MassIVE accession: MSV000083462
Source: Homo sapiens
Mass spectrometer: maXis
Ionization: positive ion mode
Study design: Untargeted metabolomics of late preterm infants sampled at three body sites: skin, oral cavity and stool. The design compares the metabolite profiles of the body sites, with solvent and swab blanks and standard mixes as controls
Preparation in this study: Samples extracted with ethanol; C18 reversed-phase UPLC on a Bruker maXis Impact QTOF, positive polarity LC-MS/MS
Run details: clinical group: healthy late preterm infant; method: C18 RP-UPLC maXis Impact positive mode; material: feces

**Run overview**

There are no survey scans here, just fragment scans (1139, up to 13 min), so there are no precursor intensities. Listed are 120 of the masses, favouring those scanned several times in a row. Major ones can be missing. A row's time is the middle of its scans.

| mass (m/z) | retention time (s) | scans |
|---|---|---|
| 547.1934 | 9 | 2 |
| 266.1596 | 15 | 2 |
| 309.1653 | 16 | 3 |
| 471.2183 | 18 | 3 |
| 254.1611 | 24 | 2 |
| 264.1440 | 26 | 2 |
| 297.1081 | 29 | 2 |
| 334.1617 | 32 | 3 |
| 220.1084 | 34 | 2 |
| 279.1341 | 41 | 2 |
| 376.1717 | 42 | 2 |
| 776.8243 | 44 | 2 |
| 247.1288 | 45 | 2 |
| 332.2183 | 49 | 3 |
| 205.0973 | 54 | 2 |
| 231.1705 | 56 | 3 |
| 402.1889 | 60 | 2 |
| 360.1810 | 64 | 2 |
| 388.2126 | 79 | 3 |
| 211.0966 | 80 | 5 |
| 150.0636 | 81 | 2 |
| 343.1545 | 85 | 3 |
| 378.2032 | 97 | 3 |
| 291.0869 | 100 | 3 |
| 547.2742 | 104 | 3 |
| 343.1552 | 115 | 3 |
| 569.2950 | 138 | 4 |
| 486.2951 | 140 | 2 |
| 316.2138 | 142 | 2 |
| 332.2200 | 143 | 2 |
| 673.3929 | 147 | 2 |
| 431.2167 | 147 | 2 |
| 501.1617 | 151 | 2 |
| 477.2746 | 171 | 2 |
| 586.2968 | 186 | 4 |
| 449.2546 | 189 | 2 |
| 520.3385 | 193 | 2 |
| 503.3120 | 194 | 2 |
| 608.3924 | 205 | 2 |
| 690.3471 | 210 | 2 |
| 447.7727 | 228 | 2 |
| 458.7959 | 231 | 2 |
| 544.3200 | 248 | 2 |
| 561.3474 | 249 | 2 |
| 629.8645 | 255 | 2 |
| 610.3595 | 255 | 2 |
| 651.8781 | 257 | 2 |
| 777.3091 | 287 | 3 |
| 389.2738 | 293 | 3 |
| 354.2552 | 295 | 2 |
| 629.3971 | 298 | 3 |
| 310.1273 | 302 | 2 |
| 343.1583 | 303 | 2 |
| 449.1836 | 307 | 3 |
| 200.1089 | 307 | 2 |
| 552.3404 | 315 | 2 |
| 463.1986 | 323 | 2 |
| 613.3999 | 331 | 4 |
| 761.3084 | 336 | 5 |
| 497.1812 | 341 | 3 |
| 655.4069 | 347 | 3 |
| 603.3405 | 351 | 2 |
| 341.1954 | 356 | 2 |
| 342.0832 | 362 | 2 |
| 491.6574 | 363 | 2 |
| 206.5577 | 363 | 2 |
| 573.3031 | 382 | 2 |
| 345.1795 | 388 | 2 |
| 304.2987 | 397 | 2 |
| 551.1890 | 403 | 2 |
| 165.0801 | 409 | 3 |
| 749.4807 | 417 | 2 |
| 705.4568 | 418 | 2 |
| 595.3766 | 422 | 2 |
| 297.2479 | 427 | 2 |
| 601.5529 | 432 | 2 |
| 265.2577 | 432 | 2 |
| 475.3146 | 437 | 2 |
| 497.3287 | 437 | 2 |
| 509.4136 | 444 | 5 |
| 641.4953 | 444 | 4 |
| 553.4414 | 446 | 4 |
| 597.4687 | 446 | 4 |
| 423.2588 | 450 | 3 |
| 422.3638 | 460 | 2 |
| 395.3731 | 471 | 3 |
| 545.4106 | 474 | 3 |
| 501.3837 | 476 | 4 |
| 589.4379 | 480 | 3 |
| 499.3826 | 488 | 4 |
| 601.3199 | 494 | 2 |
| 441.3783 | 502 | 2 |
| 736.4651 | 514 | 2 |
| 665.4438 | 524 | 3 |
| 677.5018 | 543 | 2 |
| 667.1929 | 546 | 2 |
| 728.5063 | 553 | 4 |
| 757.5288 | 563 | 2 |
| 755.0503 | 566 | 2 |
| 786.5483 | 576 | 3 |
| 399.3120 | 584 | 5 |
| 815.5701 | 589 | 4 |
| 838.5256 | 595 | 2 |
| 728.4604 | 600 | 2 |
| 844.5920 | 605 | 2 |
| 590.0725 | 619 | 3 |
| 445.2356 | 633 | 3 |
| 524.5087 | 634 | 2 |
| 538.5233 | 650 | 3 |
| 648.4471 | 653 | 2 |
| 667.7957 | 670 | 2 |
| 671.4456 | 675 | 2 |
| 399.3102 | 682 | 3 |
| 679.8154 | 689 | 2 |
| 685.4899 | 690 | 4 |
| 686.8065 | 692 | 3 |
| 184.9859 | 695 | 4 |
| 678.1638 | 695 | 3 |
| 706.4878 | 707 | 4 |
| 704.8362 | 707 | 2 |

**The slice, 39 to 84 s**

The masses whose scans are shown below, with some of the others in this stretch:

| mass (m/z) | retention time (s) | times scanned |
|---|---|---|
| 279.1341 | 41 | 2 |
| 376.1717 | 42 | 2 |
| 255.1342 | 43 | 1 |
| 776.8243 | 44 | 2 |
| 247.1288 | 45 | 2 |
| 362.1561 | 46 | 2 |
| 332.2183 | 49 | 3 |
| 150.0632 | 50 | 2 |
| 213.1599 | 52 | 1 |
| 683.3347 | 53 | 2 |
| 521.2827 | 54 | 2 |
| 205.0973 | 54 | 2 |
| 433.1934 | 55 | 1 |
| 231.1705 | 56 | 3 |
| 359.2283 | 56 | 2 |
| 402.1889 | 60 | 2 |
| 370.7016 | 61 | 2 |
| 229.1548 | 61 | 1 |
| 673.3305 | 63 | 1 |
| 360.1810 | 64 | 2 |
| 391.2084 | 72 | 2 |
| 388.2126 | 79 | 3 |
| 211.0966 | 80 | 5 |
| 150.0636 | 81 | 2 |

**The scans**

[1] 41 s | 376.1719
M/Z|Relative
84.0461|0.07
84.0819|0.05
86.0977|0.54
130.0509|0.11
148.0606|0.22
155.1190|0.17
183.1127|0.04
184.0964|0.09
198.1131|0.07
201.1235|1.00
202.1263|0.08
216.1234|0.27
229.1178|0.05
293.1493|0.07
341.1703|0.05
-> Likely formula C15H25N3O8 ([M+H]+, ion C15H26N3O8+). Confidence 0.97.
Chance of each structure for C15H25N3O8 [M+H]+: 11% Asp-Ile-Glu, CCC(C)C(NC(=O)C(N)CC(=O)O)C(=O)NC(CCC(=O)O)C(=O)O; 9% Asp-Leu-Glu, CC(C)CC(NC(=O)C(N)CC(=O)O)C(=O)NC(CCC(=O)O)C(=O)O; 4% CC(C)CC(NC(=O)CC(N)C(=O)O)C(=O)NC(CCC(=O)O)C(=O)O (in silico); 76% something else
Peak formulas, by exact mass: m/z 229.1178 C10H17N2O4+ (loss of C5H9NO4); m/z 216.1234 C10H18NO4+ (loss of C5H8N2O4); m/z 201.1235 C9H17N2O3+ (loss of C6H9NO5); m/z 198.1131 C10H16NO3+ (loss of C5H10N2O5); m/z 184.0964 C9H14NO3+ (loss of C6H12N2O5); m/z 183.1127 C9H15N2O2+ (loss of C6H11NO6); m/z 155.1190 C8H15N2O+; m/z 148.0606 C5H10NO4+; m/z 130.0509 C5H8NO3+; m/z 86.0977 C5H12N+; m/z 84.0819 C5H10N+; m/z 84.0461 C4H6NO+

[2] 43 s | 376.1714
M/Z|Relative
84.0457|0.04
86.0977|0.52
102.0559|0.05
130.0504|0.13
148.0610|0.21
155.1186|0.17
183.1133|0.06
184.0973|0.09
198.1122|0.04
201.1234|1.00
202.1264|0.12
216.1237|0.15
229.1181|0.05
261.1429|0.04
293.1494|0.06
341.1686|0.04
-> Likely formula C15H25N3O8 ([M+H]+, ion C15H26N3O8+). Confidence 0.98.
Chance of each structure for C15H25N3O8 [M+H]+: 11% Asp-Ile-Glu, CCC(C)C(NC(=O)C(N)CC(=O)O)C(=O)NC(CCC(=O)O)C(=O)O; 9% Asp-Leu-Glu, CC(C)CC(NC(=O)C(N)CC(=O)O)C(=O)NC(CCC(=O)O)C(=O)O; 4% CC(C)CC(NC(=O)CC(N)C(=O)O)C(=O)NC(CCC(=O)O)C(=O)O (in silico); 76% something else
Peak formulas, by exact mass: m/z 261.1429 C11H21N2O5+ (loss of C4H5NO3); m/z 229.1181 C10H17N2O4+ (loss of C5H9NO4); m/z 216.1237 C10H18NO4+ (loss of C5H8N2O4); m/z 201.1234 C9H17N2O3+ (loss of C6H9NO5); m/z 198.1122 C10H16NO3+ (loss of C5H10N2O5); m/z 184.0973 C9H14NO3+ (loss of C6H12N2O5); m/z 183.1133 C9H15N2O2+ (loss of C6H11NO6); m/z 155.1186 C8H15N2O+; m/z 148.0610 C5H10NO4+; m/z 130.0504 C5H8NO3+; m/z 102.0559 C4H8NO2+; m/z 86.0977 C5H12N+; m/z 84.0457 C4H6NO+

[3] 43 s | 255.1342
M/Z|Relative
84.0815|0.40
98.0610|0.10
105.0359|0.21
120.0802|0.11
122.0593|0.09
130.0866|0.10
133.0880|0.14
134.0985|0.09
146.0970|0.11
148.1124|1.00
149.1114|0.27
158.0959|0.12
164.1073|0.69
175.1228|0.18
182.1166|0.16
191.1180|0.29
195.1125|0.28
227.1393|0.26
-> Ion formula C12H19N2O4+; adduct and structure open. This ion alone may not settle the call. Confidence 0.95.
Peak formulas, by exact mass: m/z 227.1393 C11H19N2O3+ (loss of CO); m/z 195.1125 C10H15N2O2+ (loss of C2H4O2); m/z 191.1180 C11H15N2O+ (loss of CH2O2 + H2O); m/z 182.1166 C10H16NO2+ (loss of C2H3NO2); m/z 175.1228 C11H15N2+ (loss of CH4O4); m/z 164.1073 C10H14NO+ (loss of C2H5NO3); m/z 158.0959 C11H12N+; m/z 148.1124 C10H14N+ (loss of C2H5NO4); m/z 146.0970 C10H12N+ (loss of C2H7NO4); m/z 134.0985 C9H12N+ (loss of C3H7NO4); m/z 133.0880 C6H13O3+ (loss of C6H6N2O); m/z 130.0866 C6H12NO2+ (loss of C6H7NO2); m/z 122.0593 C7H8NO+ (loss of C5H11NO3); m/z 120.0802 C8H10N+ (loss of C4H9NO4); m/z 105.0359 C7H5O+ (loss of C5H14N2O3); m/z 98.0610 C5H8NO+ (loss of C7H11NO3); m/z 84.0815 C5H10N+ (loss of C7H9NO4)

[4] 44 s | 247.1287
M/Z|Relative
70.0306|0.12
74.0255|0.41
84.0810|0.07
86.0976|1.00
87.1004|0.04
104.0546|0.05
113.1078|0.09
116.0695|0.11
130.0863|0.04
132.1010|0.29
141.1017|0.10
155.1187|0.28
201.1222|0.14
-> Likely formula C10H18N2O5 ([M+H]+, ion C10H19N2O5+). This scan alone may not settle the call. Confidence 0.92.
Chance of each structure for C10H18N2O5 [M+H]+: 38% beta-Aspartylleucine, CC(C)CC(NC(=O)CC(N)C(=O)O)C(=O)O; 3% Asp-Ile, CCC(C)C(NC(=O)C(N)CC(=O)O)C(=O)O; 59% something else
Peak formulas, by exact mass: m/z 201.1222 C9H17N2O3+ (loss of CH2O2); m/z 155.1187 C8H15N2O+ (loss of C2H4O4); m/z 141.1017 C7H13N2O+ (loss of C3H6O4); m/z 132.1010 C6H14NO2+ (loss of C4H5NO3); m/z 130.0863 C6H12NO2+ (loss of C4H7NO3); m/z 116.0695 C5H10NO2+ (loss of C5H9NO3); m/z 113.1078 C6H13N2+ (loss of C4H6O5); m/z 86.0976 C5H12N+ (loss of C5H7NO5); m/z 84.0810 C5H10N+ (loss of C5H9NO5); m/z 74.0255 C2H4NO2+ (loss of C8H15NO3); m/z 70.0306 C3H4NO+ (loss of C7H15NO4)

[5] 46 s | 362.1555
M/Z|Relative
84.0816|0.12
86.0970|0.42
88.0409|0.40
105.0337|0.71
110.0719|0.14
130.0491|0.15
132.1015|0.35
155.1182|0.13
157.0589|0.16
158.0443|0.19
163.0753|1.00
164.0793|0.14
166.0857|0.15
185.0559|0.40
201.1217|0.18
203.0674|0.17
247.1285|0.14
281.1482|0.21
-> Ion formula probably C14H24N3O8+. Confidence 0.69.
Chance of each structure for C14H23N3O8 [M+H]+: 15% Asp-Asp-Ile, CCC(C)C(NC(=O)C(CC(=O)O)NC(=O)C(N)CC(=O)O)C(=O)O; 13% Asp-Asp-Leu, CC(C)CC(NC(=O)C(CC(=O)O)NC(=O)C(N)CC(=O)O)C(=O)O; 72% something else
Peak formulas, by exact mass: m/z 247.1285 C10H19N2O5+ (loss of C4H5NO3); m/z 203.0674 C7H11N2O5+ (loss of C7H13NO3); m/z 185.0559 C7H9N2O4+ (loss of C7H15NO4); m/z 166.0857 C9H12NO2+ (loss of C5H12N2O6); m/z 163.0753 C10H11O2+ (loss of C4H13N3O6); m/z 158.0443 C6H8NO4+; m/z 155.1182 C8H15N2O+; m/z 132.1015 C6H14NO2+; m/z 130.0491 C5H8NO3+; m/z 110.0719 C5H8N3+; m/z 105.0337 C7H5O+; m/z 88.0409 C3H6NO2+; m/z 86.0970 C5H12N+; m/z 84.0816 C5H10N+

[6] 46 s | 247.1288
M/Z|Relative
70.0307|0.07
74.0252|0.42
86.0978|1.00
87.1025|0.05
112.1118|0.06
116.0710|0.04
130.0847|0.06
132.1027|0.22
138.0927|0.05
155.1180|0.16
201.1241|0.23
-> Likely formula C10H18N2O5 ([M+H]+, ion C10H19N2O5+). Confidence 0.96.
Chance of each structure for C10H18N2O5 [M+H]+: 43% beta-Aspartylleucine, CC(C)CC(NC(=O)CC(N)C(=O)O)C(=O)O; 3% Asp-Ile, CCC(C)C(NC(=O)C(N)CC(=O)O)C(=O)O; 54% something else
Peak formulas, by exact mass: m/z 201.1241 C9H17N2O3+ (loss of CH2O2); m/z 155.1180 C8H15N2O+ (loss of C2H4O4); m/z 138.0927 C8H12NO+ (loss of C2H7NO4); m/z 132.1027 C6H14NO2+ (loss of C4H5NO3); m/z 116.0710 C5H10NO2+ (loss of C5H9NO3); m/z 112.1118 C7H14N+ (loss of C3H5NO5); m/z 86.0978 C5H12N+ (loss of C5H7NO5); m/z 74.0252 C2H4NO2+ (loss of C8H15NO3); m/z 70.0307 C3H4NO+ (loss of C7H15NO4)

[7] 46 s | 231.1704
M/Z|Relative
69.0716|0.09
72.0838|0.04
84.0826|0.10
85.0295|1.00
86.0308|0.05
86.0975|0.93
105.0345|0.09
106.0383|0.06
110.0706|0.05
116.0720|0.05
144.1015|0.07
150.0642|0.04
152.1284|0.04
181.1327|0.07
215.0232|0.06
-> [M+H]+ of C11H22N2O3; a weak lead is ValylIsoleucine, CCC(C)C(NC(=O)C(N)C(C)C)C(=O)O or something close to it. Confidence 0.61.
Peak formulas, by exact mass: m/z 181.1327 C10H17N2O+; m/z 144.1015 C7H14NO2+ (loss of C4H9NO); m/z 116.0720 C5H10NO2+ (loss of C6H13NO); m/z 105.0345 C7H5O+; m/z 86.0975 C5H12N+ (loss of C6H11NO3); m/z 85.0295 C4H5O2+ (loss of C7H18N2O); m/z 84.0826 C5H10N+ (loss of C6H13NO3); m/z 69.0716 C5H9+ (loss of C6H14N2O3)

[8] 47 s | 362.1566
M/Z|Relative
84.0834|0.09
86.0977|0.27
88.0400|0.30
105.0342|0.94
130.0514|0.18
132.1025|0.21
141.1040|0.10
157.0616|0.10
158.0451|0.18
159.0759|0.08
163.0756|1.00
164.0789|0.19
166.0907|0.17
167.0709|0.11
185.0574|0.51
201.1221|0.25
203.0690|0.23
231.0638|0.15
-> Ion formula probably C14H24N3O8+. Confidence 0.69.
Chance of each structure for C14H23N3O8 [M+H]+: 15% Asp-Asp-Ile, CCC(C)C(NC(=O)C(CC(=O)O)NC(=O)C(N)CC(=O)O)C(=O)O; 13% Asp-Asp-Leu, CC(C)CC(NC(=O)C(CC(=O)O)NC(=O)C(N)CC(=O)O)C(=O)O; 72% something else
Peak formulas, by exact mass: m/z 201.1221 C9H17N2O3+ (loss of C5H7NO5); m/z 185.0574 C7H9N2O4+ (loss of C7H15NO4); m/z 167.0709 C9H11O3+ (loss of C5H13N3O5); m/z 163.0756 C10H11O2+ (loss of C4H13N3O6); m/z 159.0759 C6H11N2O3+; m/z 158.0451 C6H8NO4+; m/z 157.0616 C6H9N2O3+; m/z 141.1040 C7H13N2O+; m/z 132.1025 C6H14NO2+; m/z 130.0514 C5H8NO3+; m/z 105.0342 C7H5O+; m/z 88.0400 C3H6NO2+; m/z 86.0977 C5H12N+

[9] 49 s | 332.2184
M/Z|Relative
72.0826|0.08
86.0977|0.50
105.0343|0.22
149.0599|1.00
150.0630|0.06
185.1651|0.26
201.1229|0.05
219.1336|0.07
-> Likely formula C15H29N3O5 ([M+H]+, ion C15H30N3O5+). Confidence 0.96.
Peak formulas, by exact mass: m/z 219.1336 C9H19N2O4+ (loss of C6H11NO); m/z 201.1229 C9H17N2O3+ (loss of C6H13NO2); m/z 185.1651 C10H21N2O+ (loss of C5H9NO4); m/z 149.0599 C9H9O2+; m/z 105.0343 C7H5O+; m/z 86.0977 C5H12N+; m/z 72.0826 C4H10N+

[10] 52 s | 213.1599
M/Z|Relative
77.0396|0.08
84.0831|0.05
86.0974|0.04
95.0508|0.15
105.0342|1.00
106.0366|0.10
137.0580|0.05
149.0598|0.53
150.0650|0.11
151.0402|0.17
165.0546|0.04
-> Ion formula probably C11H21N2O2+. This ion alone may not settle the call. Confidence 0.83.
Peak formulas, by exact mass: m/z 105.0342 C7H5O+; m/z 95.0508 C6H7O+ (loss of C5H14N2O); m/z 86.0974 C5H12N+ (loss of C6H9NO2); m/z 77.0396 C6H5+

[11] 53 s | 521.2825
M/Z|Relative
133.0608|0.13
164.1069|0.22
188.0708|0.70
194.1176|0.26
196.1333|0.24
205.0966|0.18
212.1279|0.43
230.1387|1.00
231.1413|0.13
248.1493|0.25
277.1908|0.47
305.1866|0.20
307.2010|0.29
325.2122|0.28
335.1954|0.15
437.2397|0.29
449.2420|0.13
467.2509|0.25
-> Likely formula C22H40N4O10 ([M+H]+, ion C22H41N4O10+). Confidence 0.91. Class: Carboxylic acids and derivatives.
Peak formulas, by exact mass: m/z 467.2509 C22H35N4O7+ (loss of 3 H2O); m/z 335.1954 C13H27N4O6+ (loss of C9H14O4); m/z 305.1866 C12H25N4O5+; m/z 248.1493 C11H22NO5+; m/z 230.1387 C11H20NO4+; m/z 212.1279 C11H18NO3+; m/z 205.0966 C11H13N2O2+; m/z 196.1333 C11H18NO2+; m/z 194.1176 C11H16NO2+; m/z 188.0708 C11H10NO2+; m/z 164.1069 C10H14NO+; m/z 133.0608 C4H9N2O3+

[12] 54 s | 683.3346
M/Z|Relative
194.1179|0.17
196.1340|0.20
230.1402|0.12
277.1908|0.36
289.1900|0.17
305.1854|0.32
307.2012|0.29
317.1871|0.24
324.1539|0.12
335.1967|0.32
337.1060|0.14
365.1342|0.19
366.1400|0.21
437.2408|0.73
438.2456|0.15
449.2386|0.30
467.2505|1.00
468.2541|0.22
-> Candidate ion formulas, none certain: C40H47N2O8+, score 0.17.

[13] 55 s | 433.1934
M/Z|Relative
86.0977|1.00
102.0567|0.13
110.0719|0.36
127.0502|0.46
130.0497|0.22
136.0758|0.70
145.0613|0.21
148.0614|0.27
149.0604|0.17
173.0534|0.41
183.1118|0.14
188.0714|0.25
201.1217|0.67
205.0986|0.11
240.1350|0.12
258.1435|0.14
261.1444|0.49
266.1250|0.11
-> Likely formula C17H28N4O9 ([M+H]+, ion C17H29N4O9+). Confidence 0.94. Class: Polypeptides.
Chance of each structure for C17H28N4O9 [M+H]+: 15% CC(C)CC(NC(=O)C(CC(=O)O)NC(=O)CN)C(=O)NC(CCC(=O)O)C(=O)O (in silico); 85% something else
Peak formulas, by exact mass: m/z 266.1250 C10H20NO7+ (loss of C7H9N3O2); m/z 261.1444 C11H21N2O5+ (loss of C6H8N2O4); m/z 258.1435 C11H20N3O4+ (loss of C6H9NO5); m/z 240.1350 C11H18N3O3+ (loss of C6H11NO6); m/z 205.0986 C11H13N2O2+; m/z 188.0714 C11H10NO2+; m/z 183.1118 C9H15N2O2+; m/z 149.0604 C9H9O2+; m/z 148.0614 C5H10NO4+; m/z 145.0613 C5H9N2O3+; m/z 136.0758 C8H10NO+; m/z 130.0497 C5H8NO3+; m/z 127.0502 C5H7N2O2+; m/z 110.0719 C5H8N3+; m/z 102.0567 C4H8NO2+; m/z 86.0977 C5H12N+

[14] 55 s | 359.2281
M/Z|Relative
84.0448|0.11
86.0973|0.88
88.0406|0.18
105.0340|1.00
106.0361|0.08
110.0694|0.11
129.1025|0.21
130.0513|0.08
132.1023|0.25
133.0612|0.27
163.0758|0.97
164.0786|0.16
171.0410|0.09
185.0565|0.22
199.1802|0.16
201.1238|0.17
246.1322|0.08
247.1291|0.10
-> Likely formula C16H30N4O5 ([M+H]+, ion C16H31N4O5+). Confidence 0.90. Class: Polypeptides.
Chance of each structure for C16H30N4O5 [M+H]+: 6% Ile-Leu-Asn, CCC(C)C(N)C(=O)NC(CC(C)C)C(=O)NC(CC(N)=O)C(=O)O; 6% Leu-Leu-Asn, CC(C)CC(N)C(=O)NC(CC(C)C)C(=O)NC(CC(N)=O)C(=O)O; 88% something else
Peak formulas, by exact mass: m/z 247.1291 C10H19N2O5+ (loss of C6H12N2); m/z 246.1322 C11H20NO5+ (loss of C5H11N3); m/z 201.1238 C9H17N2O3+ (loss of C7H14N2O2); m/z 199.1802 C11H23N2O+ (loss of C5H8N2O4); m/z 185.0565 C7H9N2O4+ (loss of C9H22N2O); m/z 171.0410 C6H7N2O4+ (loss of C10H24N2O); m/z 163.0758 C10H11O2+; m/z 133.0612 C4H9N2O3+; m/z 132.1023 C6H14NO2+; m/z 130.0513 C5H8NO3+; m/z 129.1025 C6H13N2O+; m/z 105.0340 C7H5O+; m/z 88.0406 C3H6NO2+; m/z 86.0973 C5H12N+; m/z 84.0448 C4H6NO+

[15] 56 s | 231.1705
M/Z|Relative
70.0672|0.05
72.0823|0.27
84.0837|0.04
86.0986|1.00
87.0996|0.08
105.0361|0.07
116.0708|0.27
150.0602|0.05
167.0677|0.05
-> [M+H]+ of C11H22N2O3; a weak lead is H-Ile-Val-OH, CCC(C)C(N)C(=O)NC(C(=O)O)C(C)C or something close to it. Confidence 0.58. Class: Carboxylic acids and derivatives.
Chance of each structure for C11H22N2O3 [M+H]+: 11% H-Ile-Val-OH, CCC(C)C(N)C(=O)NC(C(=O)O)C(C)C; 9% Leucylvaline, CC(C)CC(N)C(=O)NC(C(=O)O)C(C)C; 80% something else
Peak formulas, by exact mass: m/z 116.0708 C5H10NO2+ (loss of C6H13NO); m/z 86.0986 C5H12N+ (loss of C6H11NO3); m/z 72.0823 C4H10N+ (loss of C7H13NO3); m/z 70.0672 C4H8N+ (loss of C7H15NO3)

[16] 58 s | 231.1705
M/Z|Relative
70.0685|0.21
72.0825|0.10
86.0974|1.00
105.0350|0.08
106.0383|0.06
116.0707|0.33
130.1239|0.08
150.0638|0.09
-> [M+H]+ of C11H22N2O3; a weak lead is H-Ile-Val-OH, CCC(C)C(N)C(=O)NC(C(=O)O)C(C)C or something close to it. This scan alone may not settle the call. Confidence 0.55.
Chance of each structure for C11H22N2O3 [M+H]+: 10% H-Ile-Val-OH, CCC(C)C(N)C(=O)NC(C(=O)O)C(C)C; 8% Leucylvaline, CC(C)CC(N)C(=O)NC(C(=O)O)C(C)C; 82% something else
Peak formulas, by exact mass: m/z 130.1239 C7H16NO+ (loss of C4H7NO2); m/z 116.0707 C5H10NO2+ (loss of C6H13NO); m/z 105.0350 C7H5O+; m/z 86.0974 C5H12N+ (loss of C6H11NO3); m/z 72.0825 C4H10N+ (loss of C7H13NO3)

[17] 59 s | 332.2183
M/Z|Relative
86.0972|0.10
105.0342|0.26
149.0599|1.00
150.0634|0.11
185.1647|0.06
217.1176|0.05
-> Likely formula C15H29N3O5 ([M+H]+, ion C15H30N3O5+). This scan alone may not settle the call. Confidence 0.92.
Peak formulas, by exact mass: m/z 217.1176 C9H17N2O4+ (loss of C6H13NO); m/z 185.1647 C10H21N2O+ (loss of C5H9NO4); m/z 149.0599 C9H9O2+; m/z 105.0342 C7H5O+; m/z 86.0972 C5H12N+

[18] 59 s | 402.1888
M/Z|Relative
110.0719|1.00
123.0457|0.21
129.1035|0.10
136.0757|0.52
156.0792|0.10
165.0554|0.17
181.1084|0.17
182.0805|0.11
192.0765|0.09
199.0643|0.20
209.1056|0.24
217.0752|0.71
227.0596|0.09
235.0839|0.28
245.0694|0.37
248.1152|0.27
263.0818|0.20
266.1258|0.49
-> Candidate ion formulas, none certain: C17H28N3O8+, score 0.10.

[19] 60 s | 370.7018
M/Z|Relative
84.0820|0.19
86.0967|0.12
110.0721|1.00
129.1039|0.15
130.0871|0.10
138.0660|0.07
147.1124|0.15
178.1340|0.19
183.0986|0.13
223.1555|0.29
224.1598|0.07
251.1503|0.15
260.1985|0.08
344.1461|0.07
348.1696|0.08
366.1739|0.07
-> Fragments with one fitting formula: 86.0967 C5H12N+, 84.0820 C5H10N+. Often a marker: 84.0820 (lysine or pipecolate immonium); isomers are possible.

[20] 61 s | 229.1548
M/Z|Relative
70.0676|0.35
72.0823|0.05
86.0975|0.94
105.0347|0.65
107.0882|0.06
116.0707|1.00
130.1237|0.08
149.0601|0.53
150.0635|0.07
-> [M+H]+ of C11H20N2O3; a weak lead is H-Ile-Pro-OH, CCC(C)C(N)C(=O)N1CCCC1C(=O)O or something close to it. Confidence 0.54. Class: Carboxylic acids and derivatives.
Chance of each structure for C11H20N2O3 [M+H]+: 22% H-Ile-Pro-OH, CCC(C)C(N)C(=O)N1CCCC1C(=O)O; 20% Leucylproline, CC(C)CC(N)C(=O)N1CCCC1C(=O)O; 3% CC(C)(C)C(N)C(=O)N1CCCC1C(=O)O; 55% something else
Peak formulas, by exact mass: m/z 130.1237 C7H16NO+ (loss of C4H5NO2); m/z 116.0707 C5H10NO2+ (loss of C6H11NO); m/z 105.0347 C7H5O+; m/z 86.0975 C5H12N+ (loss of C6H9NO3); m/z 72.0823 C4H10N+ (loss of C7H11NO3)

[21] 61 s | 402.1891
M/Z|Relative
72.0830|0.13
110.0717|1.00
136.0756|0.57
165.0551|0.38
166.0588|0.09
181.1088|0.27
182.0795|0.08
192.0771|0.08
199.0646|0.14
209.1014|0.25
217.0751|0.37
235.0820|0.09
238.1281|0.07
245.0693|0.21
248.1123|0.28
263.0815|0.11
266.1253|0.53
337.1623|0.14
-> Fragments with one fitting formula: 72.0830 C4H10N+.

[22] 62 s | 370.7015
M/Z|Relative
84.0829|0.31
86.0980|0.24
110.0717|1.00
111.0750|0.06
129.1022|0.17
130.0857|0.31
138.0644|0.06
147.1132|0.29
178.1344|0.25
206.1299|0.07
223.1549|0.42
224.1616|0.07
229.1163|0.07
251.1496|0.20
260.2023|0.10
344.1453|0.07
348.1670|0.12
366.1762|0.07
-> Fragments with one fitting formula: 86.0980 C5H12N+, 84.0829 C5H10N+. Often a marker: 86.0980 (leucine or isoleucine immonium), 84.0829 (lysine or pipecolate immonium); isomers are possible.

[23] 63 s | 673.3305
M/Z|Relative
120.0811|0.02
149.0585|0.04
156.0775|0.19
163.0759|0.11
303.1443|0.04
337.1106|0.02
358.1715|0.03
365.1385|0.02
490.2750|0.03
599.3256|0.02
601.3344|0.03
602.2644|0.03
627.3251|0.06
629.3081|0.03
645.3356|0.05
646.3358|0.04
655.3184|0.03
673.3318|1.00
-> Neutral losses: H2O to 655.3184, CO to 645.3356, CH2O2 to 627.3251. Candidate ion formulas, none certain: C42H45N2O6+, score 0.19; C30H49N4O13+, score 0.19.

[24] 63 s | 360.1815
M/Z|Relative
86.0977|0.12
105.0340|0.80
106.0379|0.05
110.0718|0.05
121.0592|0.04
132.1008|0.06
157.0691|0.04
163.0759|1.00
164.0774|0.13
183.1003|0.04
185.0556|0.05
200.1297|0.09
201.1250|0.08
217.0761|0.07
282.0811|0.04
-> Tentatively Di(propylene glycol) dibenzoate, CC(COCC(C)OC(=O)c1ccccc1)OC(=O)c1ccccc1 (C20H22O5, [M+NH4]+). Confidence 0.60. Class: Benzene and substituted derivatives.
Chance of each structure for C20H22O5 [M+NH4]+: 60% Di(propylene glycol) dibenzoate, CC(COCC(C)OC(=O)c1ccccc1)OC(=O)c1ccccc1; 14% 2-(2-benzoyloxypropoxy)propyl benzoate, CC(COC(=O)c1ccccc1)OCC(C)OC(=O)c1ccccc1; 6% 2-(1-benzoyloxypropan-2-yloxy)propyl benzoate, CC(COC(=O)c1ccccc1)OC(C)COC(=O)c1ccccc1; 4% 3-(3-benzoyloxypropoxy)propyl benzoate, O=C(OCCCOCCCOC(=O)c1ccccc1)c1ccccc1; 16% something else
Peak formulas, by exact mass: m/z 200.1297 C10H18NO3+ (loss of C10H8O2); m/z 183.1003 C10H15O3+ (loss of C10H11NO2); m/z 163.0759 C10H11O2+ (loss of C10H15NO3); m/z 105.0340 C7H5O+

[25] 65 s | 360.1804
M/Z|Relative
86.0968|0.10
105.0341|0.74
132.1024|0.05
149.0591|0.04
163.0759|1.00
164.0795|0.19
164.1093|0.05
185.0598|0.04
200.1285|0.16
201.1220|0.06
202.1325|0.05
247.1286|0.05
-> Tentatively Di(propylene glycol) dibenzoate, CC(COCC(C)OC(=O)c1ccccc1)OC(=O)c1ccccc1 (C20H22O5, [M+NH4]+). Confidence 0.61.
Chance of each structure for C20H22O5 [M+NH4]+: 61% Di(propylene glycol) dibenzoate, CC(COCC(C)OC(=O)c1ccccc1)OC(=O)c1ccccc1; 14% 2-(2-benzoyloxypropoxy)propyl benzoate, CC(COC(=O)c1ccccc1)OCC(C)OC(=O)c1ccccc1; 6% 2-(1-benzoyloxypropan-2-yloxy)propyl benzoate, CC(COC(=O)c1ccccc1)OC(C)COC(=O)c1ccccc1; 4% 3-(3-benzoyloxypropoxy)propyl benzoate, O=C(OCCCOCCCOC(=O)c1ccccc1)c1ccccc1; 15% something else
Peak formulas, by exact mass: m/z 200.1285 C10H18NO3+ (loss of C10H8O2); m/z 185.0598 C12H9O2+ (loss of C8H17NO3); m/z 164.1093 C10H14NO+ (loss of C10H12O4); m/z 163.0759 C10H11O2+ (loss of C10H15NO3); m/z 149.0591 C9H9O2+; m/z 105.0341 C7H5O+

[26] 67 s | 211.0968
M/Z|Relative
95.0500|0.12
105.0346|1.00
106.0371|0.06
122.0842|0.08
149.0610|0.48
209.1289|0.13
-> Likely 2-(2-Hydroxyethoxy)ethyl benzoate, O=C(OCCOCCO)c1ccccc1 (C11H14O4, [M+H]+). Confidence 0.74. Class: Benzene and substituted derivatives.
Chance of each structure for C11H14O4 [M+H]+: 74% 2-(2-Hydroxyethoxy)ethyl benzoate, O=C(OCCOCCO)c1ccccc1; 26% something else
Peak formulas, by exact mass: m/z 149.0610 C9H9O2+ (loss of C2H6O2); m/z 105.0346 C7H5O+ benzoyl; m/z 95.0500 C6H7O+ (loss of C5H8O3)

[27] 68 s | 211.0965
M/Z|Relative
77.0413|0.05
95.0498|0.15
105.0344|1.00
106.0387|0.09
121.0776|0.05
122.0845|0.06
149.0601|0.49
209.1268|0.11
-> Likely 2-(2-Hydroxyethoxy)ethyl benzoate, O=C(OCCOCCO)c1ccccc1 (C11H14O4, [M+H]+). Confidence 0.74.
Chance of each structure for C11H14O4 [M+H]+: 74% 2-(2-Hydroxyethoxy)ethyl benzoate, O=C(OCCOCCO)c1ccccc1; 26% something else
Peak formulas, by exact mass: m/z 149.0601 C9H9O2+ (loss of C2H6O2); m/z 105.0344 C7H5O+ benzoyl; m/z 95.0498 C6H7O+ (loss of C5H8O3)

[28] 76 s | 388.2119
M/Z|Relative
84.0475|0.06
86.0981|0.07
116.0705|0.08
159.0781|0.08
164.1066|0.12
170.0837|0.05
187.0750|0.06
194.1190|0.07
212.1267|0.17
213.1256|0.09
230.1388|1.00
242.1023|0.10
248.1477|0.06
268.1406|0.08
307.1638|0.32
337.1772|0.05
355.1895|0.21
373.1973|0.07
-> Fragments with one fitting formula: 116.0705 C5H10NO2+, 86.0981 C5H12N+.

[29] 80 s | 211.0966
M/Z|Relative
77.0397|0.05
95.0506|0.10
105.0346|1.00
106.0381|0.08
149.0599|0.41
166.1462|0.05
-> Likely 2-(2-Hydroxyethoxy)ethyl benzoate, O=C(OCCOCCO)c1ccccc1 (C11H14O4, [M+H]+). Confidence 0.74.
Chance of each structure for C11H14O4 [M+H]+: 74% 2-(2-Hydroxyethoxy)ethyl benzoate, O=C(OCCOCCO)c1ccccc1; 26% something else
Peak formulas, by exact mass: m/z 149.0599 C9H9O2+ (loss of C2H6O2); m/z 105.0346 C7H5O+ benzoyl; m/z 95.0506 C6H7O+ (loss of C5H8O3); m/z 77.0397 C6H5+ phenyl

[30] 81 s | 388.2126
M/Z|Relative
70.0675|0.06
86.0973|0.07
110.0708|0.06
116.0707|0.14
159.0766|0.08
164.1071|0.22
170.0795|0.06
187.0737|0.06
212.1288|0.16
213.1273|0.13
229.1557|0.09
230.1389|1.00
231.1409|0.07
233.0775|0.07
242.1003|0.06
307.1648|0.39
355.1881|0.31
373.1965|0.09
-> Fragments with one fitting formula: 116.0707 C5H10NO2+, 86.0973 C5H12N+.

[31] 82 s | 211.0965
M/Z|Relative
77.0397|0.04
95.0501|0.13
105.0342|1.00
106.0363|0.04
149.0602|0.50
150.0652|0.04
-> Likely 2-(2-Hydroxyethoxy)ethyl benzoate, O=C(OCCOCCO)c1ccccc1 (C11H14O4, [M+H]+). Confidence 0.74.
Chance of each structure for C11H14O4 [M+H]+: 74% 2-(2-Hydroxyethoxy)ethyl benzoate, O=C(OCCOCCO)c1ccccc1; 26% something else
Peak formulas, by exact mass: m/z 149.0602 C9H9O2+ (loss of C2H6O2); m/z 105.0342 C7H5O+ benzoyl; m/z 95.0501 C6H7O+ (loss of C5H8O3); m/z 77.0397 C6H5+ phenyl

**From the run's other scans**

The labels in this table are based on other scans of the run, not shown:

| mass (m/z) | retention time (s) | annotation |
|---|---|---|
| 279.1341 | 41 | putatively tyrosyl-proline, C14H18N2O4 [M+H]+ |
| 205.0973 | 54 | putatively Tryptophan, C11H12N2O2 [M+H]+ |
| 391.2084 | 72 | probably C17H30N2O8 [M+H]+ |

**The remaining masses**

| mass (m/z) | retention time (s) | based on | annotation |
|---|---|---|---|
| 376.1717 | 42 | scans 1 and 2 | probably C15H25N3O8 [M+H]+ |
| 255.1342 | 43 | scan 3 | probably C12H19N2O4+ |
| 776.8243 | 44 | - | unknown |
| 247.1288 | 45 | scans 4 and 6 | probably C10H18N2O5 [M+H]+ |
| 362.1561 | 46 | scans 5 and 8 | tentatively C14H24N3O8+ |
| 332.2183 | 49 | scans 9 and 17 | probably C15H29N3O5 [M+H]+ |
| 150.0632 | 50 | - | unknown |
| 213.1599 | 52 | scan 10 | tentatively C11H21N2O2+ |
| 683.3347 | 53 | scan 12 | unknown |
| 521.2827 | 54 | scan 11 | probably C22H40N4O10 [M+H]+ |
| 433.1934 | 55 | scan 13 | probably C17H28N4O9 [M+H]+ |
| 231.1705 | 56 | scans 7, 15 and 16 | tentatively ValylIsoleucine or an isomer, C11H22N2O3 [M+H]+ |
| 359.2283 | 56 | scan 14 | probably C16H30N4O5 [M+H]+ |
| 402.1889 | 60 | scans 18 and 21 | unknown |
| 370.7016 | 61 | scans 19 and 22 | unknown |
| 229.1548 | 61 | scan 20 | tentatively H-Ile-Pro-OH or an isomer, C11H20N2O3 [M+H]+ |
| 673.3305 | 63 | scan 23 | unknown |
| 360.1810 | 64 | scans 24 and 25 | tentatively Di(propylene glycol) dibenzoate, C20H22O5 [M+NH4]+, usually a lab contaminant |
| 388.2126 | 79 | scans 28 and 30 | unknown |
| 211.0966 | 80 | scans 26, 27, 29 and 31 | likely 2-(2-Hydroxyethoxy)ethyl benzoate, C11H14O4 [M+H]+, usually a lab contaminant |
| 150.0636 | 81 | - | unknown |